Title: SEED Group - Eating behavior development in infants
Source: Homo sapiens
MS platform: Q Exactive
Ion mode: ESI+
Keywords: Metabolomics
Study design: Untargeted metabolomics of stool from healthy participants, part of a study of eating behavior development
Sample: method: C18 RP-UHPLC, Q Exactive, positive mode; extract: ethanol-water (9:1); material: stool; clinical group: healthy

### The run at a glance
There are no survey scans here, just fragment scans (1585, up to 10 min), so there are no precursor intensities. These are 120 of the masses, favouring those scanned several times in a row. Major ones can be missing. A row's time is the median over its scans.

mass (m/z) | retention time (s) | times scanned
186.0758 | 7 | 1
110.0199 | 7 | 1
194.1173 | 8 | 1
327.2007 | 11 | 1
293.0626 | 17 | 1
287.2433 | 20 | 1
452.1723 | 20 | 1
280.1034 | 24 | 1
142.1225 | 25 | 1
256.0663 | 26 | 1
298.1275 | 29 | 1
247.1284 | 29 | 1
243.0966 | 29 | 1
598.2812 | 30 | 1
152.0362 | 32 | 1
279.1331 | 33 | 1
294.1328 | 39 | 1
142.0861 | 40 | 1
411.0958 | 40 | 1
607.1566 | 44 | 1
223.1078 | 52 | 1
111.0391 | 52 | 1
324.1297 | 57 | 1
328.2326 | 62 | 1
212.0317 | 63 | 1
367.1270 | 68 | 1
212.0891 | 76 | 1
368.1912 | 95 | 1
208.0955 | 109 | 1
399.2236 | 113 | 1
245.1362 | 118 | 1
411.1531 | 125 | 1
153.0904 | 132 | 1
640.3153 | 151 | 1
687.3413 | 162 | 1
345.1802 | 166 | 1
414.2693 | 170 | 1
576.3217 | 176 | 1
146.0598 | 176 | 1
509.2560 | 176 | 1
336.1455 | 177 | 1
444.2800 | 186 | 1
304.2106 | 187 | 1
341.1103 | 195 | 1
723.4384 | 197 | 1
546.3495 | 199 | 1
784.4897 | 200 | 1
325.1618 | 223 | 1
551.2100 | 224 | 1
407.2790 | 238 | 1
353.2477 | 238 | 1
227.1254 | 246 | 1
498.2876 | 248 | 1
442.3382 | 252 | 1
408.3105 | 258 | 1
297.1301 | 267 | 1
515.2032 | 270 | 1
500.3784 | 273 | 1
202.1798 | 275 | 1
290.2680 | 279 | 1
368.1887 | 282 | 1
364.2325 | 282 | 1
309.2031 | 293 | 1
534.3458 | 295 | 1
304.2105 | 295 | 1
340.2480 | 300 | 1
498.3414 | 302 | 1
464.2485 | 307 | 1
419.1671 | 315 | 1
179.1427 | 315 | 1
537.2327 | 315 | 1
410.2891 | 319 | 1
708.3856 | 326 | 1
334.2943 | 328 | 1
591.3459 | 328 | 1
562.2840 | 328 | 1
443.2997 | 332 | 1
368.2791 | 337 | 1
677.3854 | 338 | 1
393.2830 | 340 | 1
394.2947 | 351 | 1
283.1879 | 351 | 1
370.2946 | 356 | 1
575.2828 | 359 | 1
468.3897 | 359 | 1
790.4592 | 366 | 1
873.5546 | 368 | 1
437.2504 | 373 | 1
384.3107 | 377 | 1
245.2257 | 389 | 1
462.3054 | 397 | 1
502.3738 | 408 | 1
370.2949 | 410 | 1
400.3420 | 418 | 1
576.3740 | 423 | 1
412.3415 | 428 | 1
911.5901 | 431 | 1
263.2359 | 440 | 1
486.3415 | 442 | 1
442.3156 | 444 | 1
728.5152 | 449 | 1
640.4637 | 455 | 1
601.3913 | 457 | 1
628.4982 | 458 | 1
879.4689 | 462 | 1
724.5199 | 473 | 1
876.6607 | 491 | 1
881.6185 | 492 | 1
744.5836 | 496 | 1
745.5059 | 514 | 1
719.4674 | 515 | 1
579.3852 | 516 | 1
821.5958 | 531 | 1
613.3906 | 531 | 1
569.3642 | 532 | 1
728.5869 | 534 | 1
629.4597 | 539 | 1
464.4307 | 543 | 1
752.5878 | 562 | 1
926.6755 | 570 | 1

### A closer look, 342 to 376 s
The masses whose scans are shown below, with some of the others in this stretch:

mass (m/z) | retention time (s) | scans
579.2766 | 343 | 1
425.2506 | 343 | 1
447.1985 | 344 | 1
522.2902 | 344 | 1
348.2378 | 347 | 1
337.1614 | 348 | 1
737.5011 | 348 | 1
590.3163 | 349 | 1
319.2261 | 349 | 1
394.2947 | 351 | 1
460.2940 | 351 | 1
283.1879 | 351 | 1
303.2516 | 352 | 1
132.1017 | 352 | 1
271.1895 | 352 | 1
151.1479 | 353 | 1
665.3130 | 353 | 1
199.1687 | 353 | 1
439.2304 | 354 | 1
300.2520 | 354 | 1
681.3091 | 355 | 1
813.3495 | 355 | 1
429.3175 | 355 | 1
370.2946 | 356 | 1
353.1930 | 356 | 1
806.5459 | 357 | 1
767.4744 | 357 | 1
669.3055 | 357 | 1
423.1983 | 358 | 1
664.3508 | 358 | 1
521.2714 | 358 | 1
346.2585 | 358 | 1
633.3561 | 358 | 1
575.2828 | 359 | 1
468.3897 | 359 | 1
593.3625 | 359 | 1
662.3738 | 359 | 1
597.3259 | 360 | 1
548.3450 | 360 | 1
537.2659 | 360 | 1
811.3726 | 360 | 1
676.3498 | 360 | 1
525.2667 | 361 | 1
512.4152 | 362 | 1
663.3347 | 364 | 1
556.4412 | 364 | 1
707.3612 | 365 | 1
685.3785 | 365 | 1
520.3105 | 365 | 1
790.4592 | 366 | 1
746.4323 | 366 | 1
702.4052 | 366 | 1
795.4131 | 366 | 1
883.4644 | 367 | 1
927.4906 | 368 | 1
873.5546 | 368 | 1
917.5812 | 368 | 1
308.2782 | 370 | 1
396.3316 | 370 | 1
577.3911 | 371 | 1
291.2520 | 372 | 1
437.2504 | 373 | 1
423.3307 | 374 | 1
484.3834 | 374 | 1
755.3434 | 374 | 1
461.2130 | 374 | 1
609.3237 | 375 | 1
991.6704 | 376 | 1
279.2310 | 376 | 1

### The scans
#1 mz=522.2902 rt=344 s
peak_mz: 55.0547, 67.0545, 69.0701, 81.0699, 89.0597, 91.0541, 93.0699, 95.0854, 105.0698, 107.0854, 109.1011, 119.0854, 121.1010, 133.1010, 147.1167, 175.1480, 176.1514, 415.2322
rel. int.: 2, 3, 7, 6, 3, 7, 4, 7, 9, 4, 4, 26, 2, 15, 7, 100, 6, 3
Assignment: C24H44NO11+; most likely C24H40O11 as [M+NH4]+. No structure assigned.
Peak formulas, by exact mass: 69.0701: C5H9+; 81.0699: C6H9+; 91.0541: C7H7+; 93.0699: C7H9+; 95.0854: C7H11+; 105.0698: C8H9+; 119.0854: C9H11+; 147.1167: C11H15+; 175.1480: C13H19+

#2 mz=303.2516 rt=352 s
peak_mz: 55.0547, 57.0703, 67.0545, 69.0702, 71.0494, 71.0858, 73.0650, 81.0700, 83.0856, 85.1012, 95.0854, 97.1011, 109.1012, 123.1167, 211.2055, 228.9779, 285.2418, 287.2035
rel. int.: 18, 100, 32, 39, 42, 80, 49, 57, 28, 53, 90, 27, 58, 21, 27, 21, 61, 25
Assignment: Level 3: C17H34O4 | [M+H]+ | MG 14:0 or isomer.
Peak formulas, by exact mass: 55.0547: C4H7+; 57.0703: C4H9+; 67.0545: C5H7+; 69.0702: C5H9+; 71.0858: C5H11+; 81.0700: C6H9+; 83.0856: C6H11+; 85.1012: C6H13+; 95.0854: C7H11+; 97.1011: C7H13+; 109.1012: C8H13+; 123.1167: C9H15+; 211.2055: C14H27O+ loss of C3H8O3; 285.2418: C17H33O3+ loss of H2O

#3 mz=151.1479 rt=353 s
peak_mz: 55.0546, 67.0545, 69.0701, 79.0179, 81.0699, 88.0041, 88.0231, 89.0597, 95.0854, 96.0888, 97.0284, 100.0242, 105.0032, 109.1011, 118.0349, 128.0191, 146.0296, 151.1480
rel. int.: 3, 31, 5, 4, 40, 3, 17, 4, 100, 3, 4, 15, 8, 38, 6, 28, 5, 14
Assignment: Ion formula C11H19+; adduct and structure open. This scan alone may not settle the call.
Peak formulas, by exact mass: 67.0545: C5H7+ loss of C6H12; 69.0701: C5H9+ loss of C6H10; 81.0699: C6H9+ loss of C5H10; 95.0854: C7H11+ loss of C4H8; 109.1011: C8H13+ loss of C3H6; 151.1480: C11H19+ (precursor)

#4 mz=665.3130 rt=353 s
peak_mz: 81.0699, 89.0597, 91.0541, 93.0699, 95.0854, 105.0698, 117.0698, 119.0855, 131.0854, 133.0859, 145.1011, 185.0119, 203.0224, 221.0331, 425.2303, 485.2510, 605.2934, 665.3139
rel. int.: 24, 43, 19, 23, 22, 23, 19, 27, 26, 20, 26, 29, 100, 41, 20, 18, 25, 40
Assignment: C32H50NaO13+; most likely C32H50O13 as [M+Na]+. No structure assigned. Another ion of the same compound would help confirm this.
Peak formulas, by exact mass: 81.0699: C6H9+; 89.0597: C4H9O2+; 91.0541: C7H7+; 93.0699: C7H9+; 95.0854: C7H11+; 105.0698: C8H9+; 117.0698: C9H9+; 119.0855: C9H11+; 131.0854: C10H11+; 145.1011: C11H13+; 425.2303: C24H34NaO5+; 485.2510: C26H38NaO7+ loss of C6H12O6; 605.2934: C30H46NaO11+ loss of C2H4O2; 665.3139: C32H50NaO13+ (precursor)

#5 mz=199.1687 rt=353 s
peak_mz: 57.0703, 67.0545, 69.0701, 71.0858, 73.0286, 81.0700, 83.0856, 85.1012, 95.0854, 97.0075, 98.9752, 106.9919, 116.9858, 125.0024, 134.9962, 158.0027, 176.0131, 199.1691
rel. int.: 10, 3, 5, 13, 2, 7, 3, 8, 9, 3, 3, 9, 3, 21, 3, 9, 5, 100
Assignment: Tentative composition C12H23O2+.
Peak formulas, by exact mass: 57.0703: C4H9+ loss of C8H14O2; 67.0545: C5H7+ loss of C7H16O2; 69.0701: C5H9+ loss of C7H14O2; 71.0858: C5H11+ loss of C7H12O2; 73.0286: C3H5O2+ loss of C9H18; 81.0700: C6H9+ loss of C6H14O2; 83.0856: C6H11+ loss of C6H12O2; 85.1012: C6H13+ loss of C6H10O2; 95.0854: C7H11+ loss of C5H12O2; 199.1691: C12H23O2+ (precursor)

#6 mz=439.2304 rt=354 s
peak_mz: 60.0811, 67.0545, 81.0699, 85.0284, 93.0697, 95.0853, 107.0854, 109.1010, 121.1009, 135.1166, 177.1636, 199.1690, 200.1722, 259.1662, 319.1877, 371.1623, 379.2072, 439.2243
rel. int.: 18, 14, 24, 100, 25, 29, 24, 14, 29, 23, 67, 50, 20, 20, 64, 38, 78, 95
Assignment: Losses from the precursor: C6H12O6 to 259.1662. Fragments with one fitting formula: 135.1166 C10H15+, 121.1009 C9H13+, 109.1010 C8H13+, 107.0854 C8H11+, 95.0853 C7H11+, 93.0697 C7H9+, 85.0284 C4H5O2+, 81.0699 C6H9+, 67.0545 C5H7+, 60.0811 C3H10N+.

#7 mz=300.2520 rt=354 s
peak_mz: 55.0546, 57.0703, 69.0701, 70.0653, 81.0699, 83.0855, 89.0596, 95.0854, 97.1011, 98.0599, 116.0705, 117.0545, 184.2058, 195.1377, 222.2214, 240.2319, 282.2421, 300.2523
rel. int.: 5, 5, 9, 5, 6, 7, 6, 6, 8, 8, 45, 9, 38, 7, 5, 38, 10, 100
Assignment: Tentative composition C17H34NO3+.
Peak formulas, by exact mass: 55.0546: C4H7+; 57.0703: C4H9+; 69.0701: C5H9+; 70.0653: C4H8N+; 81.0699: C6H9+; 83.0855: C6H11+; 95.0854: C7H11+; 97.1011: C7H13+; 98.0599: C5H8NO+; 116.0705: C5H10NO2+ loss of C12H24O; 117.0545: C5H9O3+ loss of C12H25N; 184.2058: C12H26N+ loss of C5H8O3; 222.2214: C15H28N+ loss of C2H6O3; 240.2319: C15H30NO+ loss of C2H4O2; 282.2421: C17H32NO2+ loss of H2O; 300.2523: C17H34NO3+ (precursor)

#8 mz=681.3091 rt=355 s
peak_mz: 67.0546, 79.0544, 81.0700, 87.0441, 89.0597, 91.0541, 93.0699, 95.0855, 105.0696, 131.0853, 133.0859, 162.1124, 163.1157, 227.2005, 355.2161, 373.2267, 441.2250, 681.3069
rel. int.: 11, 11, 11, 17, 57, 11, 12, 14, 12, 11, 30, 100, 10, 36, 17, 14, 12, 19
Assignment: Fragments with one fitting formula: 131.0853 C10H11+, 105.0696 C8H9+, 95.0855 C7H11+, 93.0699 C7H9+, 91.0541 C7H7+, 89.0597 C4H9O2+, 87.0441 C4H7O2+, 81.0700 C6H9+, 79.0544 C6H7+, 67.0546 C5H7+.

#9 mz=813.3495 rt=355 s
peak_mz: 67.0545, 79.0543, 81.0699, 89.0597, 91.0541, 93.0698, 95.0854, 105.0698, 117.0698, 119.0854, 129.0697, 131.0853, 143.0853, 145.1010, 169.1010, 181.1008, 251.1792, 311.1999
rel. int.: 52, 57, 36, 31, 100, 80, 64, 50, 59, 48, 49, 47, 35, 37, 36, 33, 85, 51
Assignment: Fragments with one fitting formula: 169.1010 C13H13+, 145.1010 C11H13+, 143.0853 C11H11+, 131.0853 C10H11+, 129.0697 C10H9+, 119.0854 C9H11+, 117.0698 C9H9+, 105.0698 C8H9+, 95.0854 C7H11+, 93.0698 C7H9+, 91.0541 C7H7+, 89.0597 C4H9O2+, 81.0699 C6H9+, 79.0543 C6H7+, 67.0545 C5H7+.

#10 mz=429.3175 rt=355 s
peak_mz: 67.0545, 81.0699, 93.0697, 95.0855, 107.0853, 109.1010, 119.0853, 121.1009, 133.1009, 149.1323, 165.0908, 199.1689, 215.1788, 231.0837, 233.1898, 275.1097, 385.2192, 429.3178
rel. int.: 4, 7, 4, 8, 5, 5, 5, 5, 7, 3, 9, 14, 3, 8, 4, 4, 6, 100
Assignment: Fragments with one fitting formula: 149.1323 C11H17+, 121.1009 C9H13+, 119.0853 C9H11+, 109.1010 C8H13+, 107.0853 C8H11+, 95.0855 C7H11+, 93.0697 C7H9+, 81.0699 C6H9+, 67.0545 C5H7+.

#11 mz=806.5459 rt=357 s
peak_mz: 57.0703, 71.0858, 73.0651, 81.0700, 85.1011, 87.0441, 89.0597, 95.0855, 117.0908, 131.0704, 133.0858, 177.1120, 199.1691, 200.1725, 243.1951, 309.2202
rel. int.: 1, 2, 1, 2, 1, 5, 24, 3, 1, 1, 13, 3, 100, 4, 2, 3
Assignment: Likely CCCCCCCCCC(=O)OCCOCCOCCOCCOCCOCCOCCOCCOCCOCCOCCOCCOCCOCCO (C38H76O16, [M+NH4]+).
Peak formulas, by exact mass: 87.0441: C4H7O2+; 89.0597: C4H9O2+ (*CCOCCO); 199.1691: C12H23O2+ (*CCOC(=O)CCCCCCCCC)
Ranked candidates for C38H76O16 [M+NH4]+: CCCCCCCCCC(=O)OCCOCCOCCOCCOCCOCCOCCOCCOCCOCCOCCOCCOCCOCCO (0.73); not listed (0.27)

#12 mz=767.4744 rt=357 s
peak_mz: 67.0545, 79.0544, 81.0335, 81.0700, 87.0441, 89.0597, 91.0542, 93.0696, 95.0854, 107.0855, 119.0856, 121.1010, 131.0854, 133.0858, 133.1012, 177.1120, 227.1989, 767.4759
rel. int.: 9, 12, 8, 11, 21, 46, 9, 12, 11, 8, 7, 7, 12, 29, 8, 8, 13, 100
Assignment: C36H72NaO15+; most likely C36H72O15 as [M+Na]+. No structure assigned. This scan alone may not settle the call.
Peak formulas, by exact mass: 67.0545: C5H7+; 79.0544: C6H7+; 81.0335: C5H5O+; 81.0700: C6H9+; 87.0441: C4H7O2+; 89.0597: C4H9O2+; 91.0542: C7H7+; 93.0696: C7H9+; 95.0854: C7H11+; 107.0855: C8H11+; 119.0856: C9H11+; 121.1010: C9H13+; 131.0854: C10H11+; 177.1120: C8H17O4+; 767.4759: C36H72NaO15+ (precursor)
Ranked candidates for C36H72O15 [M+Na]+: CCCCCCCCCC(=O)OCCOCCOCCOCCOCCOCCOCCOCCOCCOCCOCCOCCOCCO (0.38); not listed (0.62)

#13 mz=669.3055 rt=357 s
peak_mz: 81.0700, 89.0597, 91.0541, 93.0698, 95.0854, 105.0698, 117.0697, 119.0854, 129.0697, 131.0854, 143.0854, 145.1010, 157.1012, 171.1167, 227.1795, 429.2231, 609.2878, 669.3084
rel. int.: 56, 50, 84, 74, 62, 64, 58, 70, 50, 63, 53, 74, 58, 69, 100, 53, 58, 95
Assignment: Candidate ion formulas, none certain: C40H45O9+ 0.33. Losses from the precursor: C2H4O2 to 609.2878. Fragments with one fitting formula: 171.1167 C13H15+, 157.1012 C12H13+, 145.1010 C11H13+, 143.0854 C11H11+, 131.0854 C10H11+, 129.0697 C10H9+, 119.0854 C9H11+, 117.0697 C9H9+, 105.0698 C8H9+, 95.0854 C7H11+, 93.0698 C7H9+, 91.0541 C7H7+, 89.0597 C4H9O2+, 81.0700 C6H9+.

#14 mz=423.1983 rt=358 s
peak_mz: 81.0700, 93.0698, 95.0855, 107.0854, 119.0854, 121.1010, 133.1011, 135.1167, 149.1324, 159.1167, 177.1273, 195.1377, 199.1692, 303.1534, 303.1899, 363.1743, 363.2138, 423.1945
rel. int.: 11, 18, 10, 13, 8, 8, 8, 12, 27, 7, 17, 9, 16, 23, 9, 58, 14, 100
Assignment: Candidate ion formulas, none certain: C17H31N2O10+ 0.08. Fragments with one fitting formula: 159.1167 C12H15+, 149.1324 C11H17+, 135.1167 C10H15+, 121.1010 C9H13+, 119.0854 C9H11+, 107.0854 C8H11+, 95.0855 C7H11+, 93.0698 C7H9+, 81.0700 C6H9+.

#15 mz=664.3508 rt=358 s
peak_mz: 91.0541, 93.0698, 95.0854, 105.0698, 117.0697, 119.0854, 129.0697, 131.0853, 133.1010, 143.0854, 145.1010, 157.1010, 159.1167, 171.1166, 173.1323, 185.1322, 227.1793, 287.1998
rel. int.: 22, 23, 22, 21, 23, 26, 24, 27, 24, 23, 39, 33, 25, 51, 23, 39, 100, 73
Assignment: Tentative composition C31H54NO14+. The call may need more than this one scan.
Peak formulas, by exact mass: 91.0541: C7H7+; 93.0698: C7H9+; 95.0854: C7H11+; 105.0698: C8H9+; 117.0697: C9H9+; 119.0854: C9H11+; 129.0697: C10H9+; 131.0853: C10H11+; 143.0854: C11H11+; 145.1010: C11H13+; 157.1010: C12H13+; 159.1167: C12H15+; 171.1166: C13H15+; 173.1323: C13H17+; 185.1322: C14H17+; 227.1793: C17H23+; 287.1998: C19H27O2+

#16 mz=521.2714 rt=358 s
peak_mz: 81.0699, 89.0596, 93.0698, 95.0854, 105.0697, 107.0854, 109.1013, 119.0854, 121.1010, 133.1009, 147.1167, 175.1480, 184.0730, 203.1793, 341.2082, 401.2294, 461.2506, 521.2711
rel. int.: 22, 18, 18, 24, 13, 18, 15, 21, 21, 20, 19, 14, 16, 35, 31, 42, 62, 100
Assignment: Tentative composition C26H42NaO9+.
Peak formulas, by exact mass: 81.0699: C6H9+; 89.0596: C4H9O2+; 93.0698: C7H9+; 95.0854: C7H11+; 105.0697: C8H9+; 107.0854: C8H11+; 109.1013: C8H13+; 119.0854: C9H11+; 121.1010: C9H13+; 147.1167: C11H15+; 175.1480: C13H19+; 203.1793: C15H23+; 341.2082: C20H30NaO3+ loss of C6H12O6; 401.2294: C22H34NaO5+ loss of C4H8O4; 461.2506: C24H38NaO7+ loss of C2H4O2; 521.2711: C26H42NaO9+ (precursor)

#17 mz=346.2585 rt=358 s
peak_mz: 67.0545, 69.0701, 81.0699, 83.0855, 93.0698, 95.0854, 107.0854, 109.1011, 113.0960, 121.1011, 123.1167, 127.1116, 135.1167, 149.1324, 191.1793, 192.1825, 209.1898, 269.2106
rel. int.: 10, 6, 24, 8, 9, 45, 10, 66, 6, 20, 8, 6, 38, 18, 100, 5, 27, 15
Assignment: C18H36NO5+; most likely C18H32O5 as [M+NH4]+. No structure assigned.
Peak formulas, by exact mass: 67.0545: C5H7+; 69.0701: C5H9+; 81.0699: C6H9+; 83.0855: C6H11+; 93.0698: C7H9+; 95.0854: C7H11+; 107.0854: C8H11+; 109.1011: C8H13+; 113.0960: C7H13O+; 121.1011: C9H13+; 123.1167: C9H15+; 127.1116: C8H15O+; 135.1167: C10H15+; 149.1324: C11H17+; 209.1898: C14H25O+ loss of C4H11NO4; 269.2106: C16H29O3+ loss of C2H7NO2

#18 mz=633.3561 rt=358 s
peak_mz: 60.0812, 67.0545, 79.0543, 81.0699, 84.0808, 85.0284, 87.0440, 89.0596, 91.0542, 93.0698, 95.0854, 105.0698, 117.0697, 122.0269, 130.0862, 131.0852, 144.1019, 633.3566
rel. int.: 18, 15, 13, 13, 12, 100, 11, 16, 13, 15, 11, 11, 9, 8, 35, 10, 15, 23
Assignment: Candidate ion formulas, none certain: C34H53N2O7S+ 0.10. Fragments with one fitting formula: 131.0852 C10H11+, 117.0697 C9H9+, 105.0698 C8H9+, 95.0854 C7H11+, 93.0698 C7H9+, 91.0542 C7H7+, 89.0596 C4H9O2+, 87.0440 C4H7O2+, 85.0284 C4H5O2+, 84.0808 C5H10N+, 81.0699 C6H9+, 79.0543 C6H7+, 67.0545 C5H7+, 60.0812 C3H10N+.

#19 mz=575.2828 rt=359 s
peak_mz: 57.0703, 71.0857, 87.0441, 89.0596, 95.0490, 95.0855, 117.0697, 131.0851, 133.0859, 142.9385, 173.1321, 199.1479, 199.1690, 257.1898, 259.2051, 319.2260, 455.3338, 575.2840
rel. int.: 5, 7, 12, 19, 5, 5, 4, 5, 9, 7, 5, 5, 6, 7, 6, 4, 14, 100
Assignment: Fragments with one fitting formula: 173.1321 C13H17+, 131.0851 C10H11+, 117.0697 C9H9+, 95.0855 C7H11+, 89.0596 C4H9O2+, 87.0441 C4H7O2+, 71.0857 C5H11+, 57.0703 C4H9+.

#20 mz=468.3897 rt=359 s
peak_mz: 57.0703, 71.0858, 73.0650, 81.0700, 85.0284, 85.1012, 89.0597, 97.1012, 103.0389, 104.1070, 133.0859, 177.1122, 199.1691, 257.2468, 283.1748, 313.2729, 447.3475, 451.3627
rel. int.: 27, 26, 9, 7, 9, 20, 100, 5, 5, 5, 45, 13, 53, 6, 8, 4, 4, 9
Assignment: [M+NH4]+ of C24H50O7; a weak lead is Hexaethylene glycol monododecyl ether, CCCCCCCCCCCCOCCOCCOCCOCCOCCOCCO or something close to it.
Peak formulas, by exact mass: 57.0703: C4H9+; 71.0858: C5H11+; 73.0650: C4H9O+; 81.0700: C6H9+; 85.0284: C4H5O2+; 85.1012: C6H13+; 97.1012: C7H13+; 103.0389: C4H7O3+; 199.1691: C12H23O2+; 257.2468: C16H33O2+; 283.1748: C12H27O7+ loss of C12H27N; 451.3627: C24H51O7+ loss of NH3

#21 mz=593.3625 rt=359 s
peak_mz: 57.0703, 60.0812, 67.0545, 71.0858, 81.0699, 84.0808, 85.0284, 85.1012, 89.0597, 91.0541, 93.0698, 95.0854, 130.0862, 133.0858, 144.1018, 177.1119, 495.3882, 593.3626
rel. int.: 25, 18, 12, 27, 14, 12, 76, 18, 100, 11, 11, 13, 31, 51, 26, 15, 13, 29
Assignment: Candidate ion formulas, none certain: C28H53N2O11+ 0.09. Losses from the precursor: H3PO4 to 495.3882. Fragments with one fitting formula: 95.0854 C7H11+, 93.0698 C7H9+, 91.0541 C7H7+, 89.0597 C4H9O2+, 85.1012 C6H13+, 85.0284 C4H5O2+, 84.0808 C5H10N+, 81.0699 C6H9+, 71.0858 C5H11+, 67.0545 C5H7+, 60.0812 C3H10N+, 57.0703 C4H9+.

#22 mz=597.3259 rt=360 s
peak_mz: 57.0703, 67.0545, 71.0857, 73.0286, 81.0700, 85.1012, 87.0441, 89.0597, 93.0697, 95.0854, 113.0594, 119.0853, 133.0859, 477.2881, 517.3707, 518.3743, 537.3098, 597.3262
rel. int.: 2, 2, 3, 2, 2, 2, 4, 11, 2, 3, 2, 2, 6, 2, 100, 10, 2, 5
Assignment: Tentative composition C26H54NaO11S+. Another ion of the same compound would help confirm this.
Peak formulas, by exact mass: 87.0441: C4H7O2+; 89.0597: C4H9O2+; 517.3707: C26H54NaO8+ loss of SO3; 597.3262: C26H54NaO11S+ (precursor)

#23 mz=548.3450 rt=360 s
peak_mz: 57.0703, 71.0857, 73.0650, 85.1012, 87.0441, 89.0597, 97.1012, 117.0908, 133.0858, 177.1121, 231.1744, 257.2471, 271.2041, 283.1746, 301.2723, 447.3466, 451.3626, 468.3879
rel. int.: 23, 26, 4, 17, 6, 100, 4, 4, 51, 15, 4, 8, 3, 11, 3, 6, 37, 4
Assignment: [M+NH4]+ of C24H50O10S; a weak lead is CCCCCCCCCCCCOCCOCCOCCOCCOCCOCCOS(=O)(=O)O or something close to it.
Peak formulas, by exact mass: 57.0703: C4H9+; 71.0857: C5H11+; 73.0650: C4H9O+; 85.1012: C6H13+; 87.0441: C4H7O2+; 89.0597: C4H9O2+; 97.1012: C7H13+; 177.1121: C8H17O4+; 231.1744: C16H23O+; 257.2471: C16H33O2+; 283.1746: C12H27O7+; 451.3626: C24H51O7+ loss of H3NO3S

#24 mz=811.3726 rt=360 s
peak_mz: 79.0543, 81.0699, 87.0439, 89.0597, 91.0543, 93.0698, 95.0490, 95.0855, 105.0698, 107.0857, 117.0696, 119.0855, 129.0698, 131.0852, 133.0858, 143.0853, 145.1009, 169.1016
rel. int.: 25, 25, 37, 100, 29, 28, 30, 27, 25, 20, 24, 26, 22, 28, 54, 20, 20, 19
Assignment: Fragments with one fitting formula: 169.1016 C13H13+, 145.1009 C11H13+, 143.0853 C11H11+, 131.0852 C10H11+, 129.0698 C10H9+, 119.0855 C9H11+, 117.0696 C9H9+, 107.0857 C8H11+, 105.0698 C8H9+, 95.0855 C7H11+, 93.0698 C7H9+, 91.0543 C7H7+, 89.0597 C4H9O2+, 87.0439 C4H7O2+, 81.0699 C6H9+, 79.0543 C6H7+.

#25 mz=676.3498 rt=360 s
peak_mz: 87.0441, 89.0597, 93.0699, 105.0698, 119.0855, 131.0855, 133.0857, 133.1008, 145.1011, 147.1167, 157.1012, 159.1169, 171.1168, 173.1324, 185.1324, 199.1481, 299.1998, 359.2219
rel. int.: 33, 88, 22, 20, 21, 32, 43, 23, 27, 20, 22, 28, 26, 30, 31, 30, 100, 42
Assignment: Candidate ion formulas, none certain: C32H54NO14+ 0.15. Fragments with one fitting formula: 173.1324 C13H17+, 171.1168 C13H15+, 159.1169 C12H15+, 157.1012 C12H13+, 147.1167 C11H15+, 145.1011 C11H13+, 131.0855 C10H11+, 119.0855 C9H11+, 105.0698 C8H9+, 93.0699 C7H9+, 89.0597 C4H9O2+, 87.0441 C4H7O2+.

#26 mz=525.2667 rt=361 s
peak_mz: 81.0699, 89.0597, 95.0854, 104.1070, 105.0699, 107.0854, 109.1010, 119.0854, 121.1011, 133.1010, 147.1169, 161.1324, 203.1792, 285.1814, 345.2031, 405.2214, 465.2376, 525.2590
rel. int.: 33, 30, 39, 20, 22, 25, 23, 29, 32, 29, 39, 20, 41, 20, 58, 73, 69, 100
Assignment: Losses from the precursor: C6H12O6 to 345.2031. Fragments with one fitting formula: 161.1324 C12H17+, 147.1169 C11H15+, 121.1011 C9H13+, 119.0854 C9H11+, 109.1010 C8H13+, 107.0854 C8H11+, 105.0699 C8H9+, 104.1070 C5H14NO+, 95.0854 C7H11+, 89.0597 C4H9O2+, 81.0699 C6H9+.

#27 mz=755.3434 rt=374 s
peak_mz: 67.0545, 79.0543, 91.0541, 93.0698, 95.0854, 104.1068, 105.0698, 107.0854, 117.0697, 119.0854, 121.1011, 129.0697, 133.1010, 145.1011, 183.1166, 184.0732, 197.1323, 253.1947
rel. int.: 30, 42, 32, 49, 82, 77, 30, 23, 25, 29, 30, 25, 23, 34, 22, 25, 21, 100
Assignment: Level 4: C32H55N2O18+.
Peak formulas, by exact mass: 67.0545: C5H7+; 79.0543: C6H7+; 91.0541: C7H7+; 93.0698: C7H9+; 95.0854: C7H11+; 104.1068: C5H14NO+; 105.0698: C8H9+; 107.0854: C8H11+; 117.0697: C9H9+; 119.0854: C9H11+; 121.1011: C9H13+; 129.0697: C10H9+; 145.1011: C11H13+; 183.1166: C14H15+; 197.1323: C15H17+; 253.1947: C19H25+

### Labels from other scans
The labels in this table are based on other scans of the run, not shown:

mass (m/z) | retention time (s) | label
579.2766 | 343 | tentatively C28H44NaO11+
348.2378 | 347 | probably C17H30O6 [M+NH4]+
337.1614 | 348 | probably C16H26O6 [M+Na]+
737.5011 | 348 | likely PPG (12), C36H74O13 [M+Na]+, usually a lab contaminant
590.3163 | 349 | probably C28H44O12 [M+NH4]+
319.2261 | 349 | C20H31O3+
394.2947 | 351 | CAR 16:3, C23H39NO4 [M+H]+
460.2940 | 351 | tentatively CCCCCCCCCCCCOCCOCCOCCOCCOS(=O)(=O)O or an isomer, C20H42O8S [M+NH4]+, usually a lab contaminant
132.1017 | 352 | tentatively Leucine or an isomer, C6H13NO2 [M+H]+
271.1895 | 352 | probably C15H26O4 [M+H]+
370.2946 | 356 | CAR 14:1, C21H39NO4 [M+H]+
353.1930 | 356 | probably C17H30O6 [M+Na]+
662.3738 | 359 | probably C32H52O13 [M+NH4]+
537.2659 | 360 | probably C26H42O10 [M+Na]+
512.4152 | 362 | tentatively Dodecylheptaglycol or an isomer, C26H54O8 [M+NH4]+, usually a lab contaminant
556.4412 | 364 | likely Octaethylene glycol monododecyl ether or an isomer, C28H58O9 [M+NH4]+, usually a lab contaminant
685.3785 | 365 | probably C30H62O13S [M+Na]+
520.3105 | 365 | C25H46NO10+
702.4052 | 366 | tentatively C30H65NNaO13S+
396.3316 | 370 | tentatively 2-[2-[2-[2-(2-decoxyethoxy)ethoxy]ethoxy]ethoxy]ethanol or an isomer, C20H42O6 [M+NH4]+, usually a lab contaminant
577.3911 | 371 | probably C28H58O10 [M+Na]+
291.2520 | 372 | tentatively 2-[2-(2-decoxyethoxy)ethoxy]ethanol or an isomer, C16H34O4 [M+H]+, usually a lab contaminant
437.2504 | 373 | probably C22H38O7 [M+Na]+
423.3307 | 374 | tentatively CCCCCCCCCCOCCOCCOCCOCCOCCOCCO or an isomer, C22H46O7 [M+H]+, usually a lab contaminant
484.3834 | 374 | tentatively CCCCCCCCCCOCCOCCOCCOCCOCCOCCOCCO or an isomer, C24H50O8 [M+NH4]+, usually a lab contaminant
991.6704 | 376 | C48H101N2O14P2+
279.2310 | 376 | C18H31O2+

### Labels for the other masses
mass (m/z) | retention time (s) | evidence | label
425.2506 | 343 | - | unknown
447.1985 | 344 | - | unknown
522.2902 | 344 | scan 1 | probably C24H40O11 [M+NH4]+
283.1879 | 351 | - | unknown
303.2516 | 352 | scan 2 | tentatively MG 14:0 or an isomer, C17H34O4 [M+H]+
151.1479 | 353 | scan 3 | probably C11H19+
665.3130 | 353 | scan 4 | probably C32H50O13 [M+Na]+
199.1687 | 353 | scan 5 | tentatively C12H23O2+
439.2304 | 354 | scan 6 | unknown
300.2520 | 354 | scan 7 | tentatively C17H34NO3+
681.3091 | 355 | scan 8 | unknown
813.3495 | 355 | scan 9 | unknown
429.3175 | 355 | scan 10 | unknown
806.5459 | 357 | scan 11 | likely CCCCCCCCCC(=O)OCCOCCOCCOCCOCCOCCOCCOCCOCCOCCOCCOCCOCCOCCO, C38H76O16 [M+NH4]+, usually a lab contaminant
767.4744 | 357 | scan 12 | probably C36H72O15 [M+Na]+
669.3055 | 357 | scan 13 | unknown
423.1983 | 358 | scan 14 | unknown
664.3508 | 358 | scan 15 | tentatively C31H54NO14+
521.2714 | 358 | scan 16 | tentatively C26H42NaO9+
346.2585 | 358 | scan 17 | probably C18H32O5 [M+NH4]+
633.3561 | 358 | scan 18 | unknown
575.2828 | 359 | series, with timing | probably [M+2Na-H]+ of the molecule that gives 548.3450 (tentatively CCCCCCCCCCCCOCCOCCOCCOCCOCCOCCOS(=O)(=O)O or an isomer), usually a lab contaminant
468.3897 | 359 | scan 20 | tentatively Hexaethylene glycol monododecyl ether or an isomer, C24H50O7 [M+NH4]+, usually a lab contaminant
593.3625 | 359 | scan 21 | unknown
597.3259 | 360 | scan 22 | tentatively C26H54NaO11S+
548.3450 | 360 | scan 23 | tentatively CCCCCCCCCCCCOCCOCCOCCOCCOCCOCCOS(=O)(=O)O or an isomer, C24H50O10S [M+NH4]+, usually a lab contaminant
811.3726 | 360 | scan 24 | unknown
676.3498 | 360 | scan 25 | unknown
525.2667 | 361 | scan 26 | unknown
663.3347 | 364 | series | probably a PEG-type polymer or detergent, in a series with steps of C2H4O
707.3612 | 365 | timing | probably [M+2Na-H]+ of the molecule that gives 685.3785 (C30H62O13S)
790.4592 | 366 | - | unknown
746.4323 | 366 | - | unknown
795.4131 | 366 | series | probably a PEG-type polymer or detergent, in a series with steps of C2H4O
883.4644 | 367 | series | probably a PEG-type polymer or detergent, in a series with steps of C2H4O
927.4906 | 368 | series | probably a PEG-type polymer or detergent, in a series with steps of C2H4O
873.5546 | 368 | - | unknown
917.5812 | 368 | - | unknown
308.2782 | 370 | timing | probably [M+NH4]+ of the molecule that gives 291.2520 (tentatively 2-[2-(2-decoxyethoxy)ethoxy]ethanol or an isomer), usually a lab contaminant
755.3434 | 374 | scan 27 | C32H55N2O18+
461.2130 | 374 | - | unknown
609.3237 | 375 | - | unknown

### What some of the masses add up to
- At 360 s, 2 masses probably come from one molecule, tentatively CCCCCCCCCCCCOCCOCCOCCOCCOCCOCCOS(=O)(=O)O or an isomer (C24H50O10S), usually a lab contaminant: 548.3450 [M+NH4]+ and 575.2828 [M+2Na-H]+.
- At 365 s, 2 masses probably come from one molecule, C30H62O13S: 685.3785 [M+Na]+ and 707.3612 [M+2Na-H]+.
- At 372 s, 2 masses probably come from one molecule, tentatively 2-[2-(2-decoxyethoxy)ethoxy]ethanol or an isomer (C16H34O4), usually a lab contaminant: 291.2520 [M+H]+ and 308.2782 [M+NH4]+.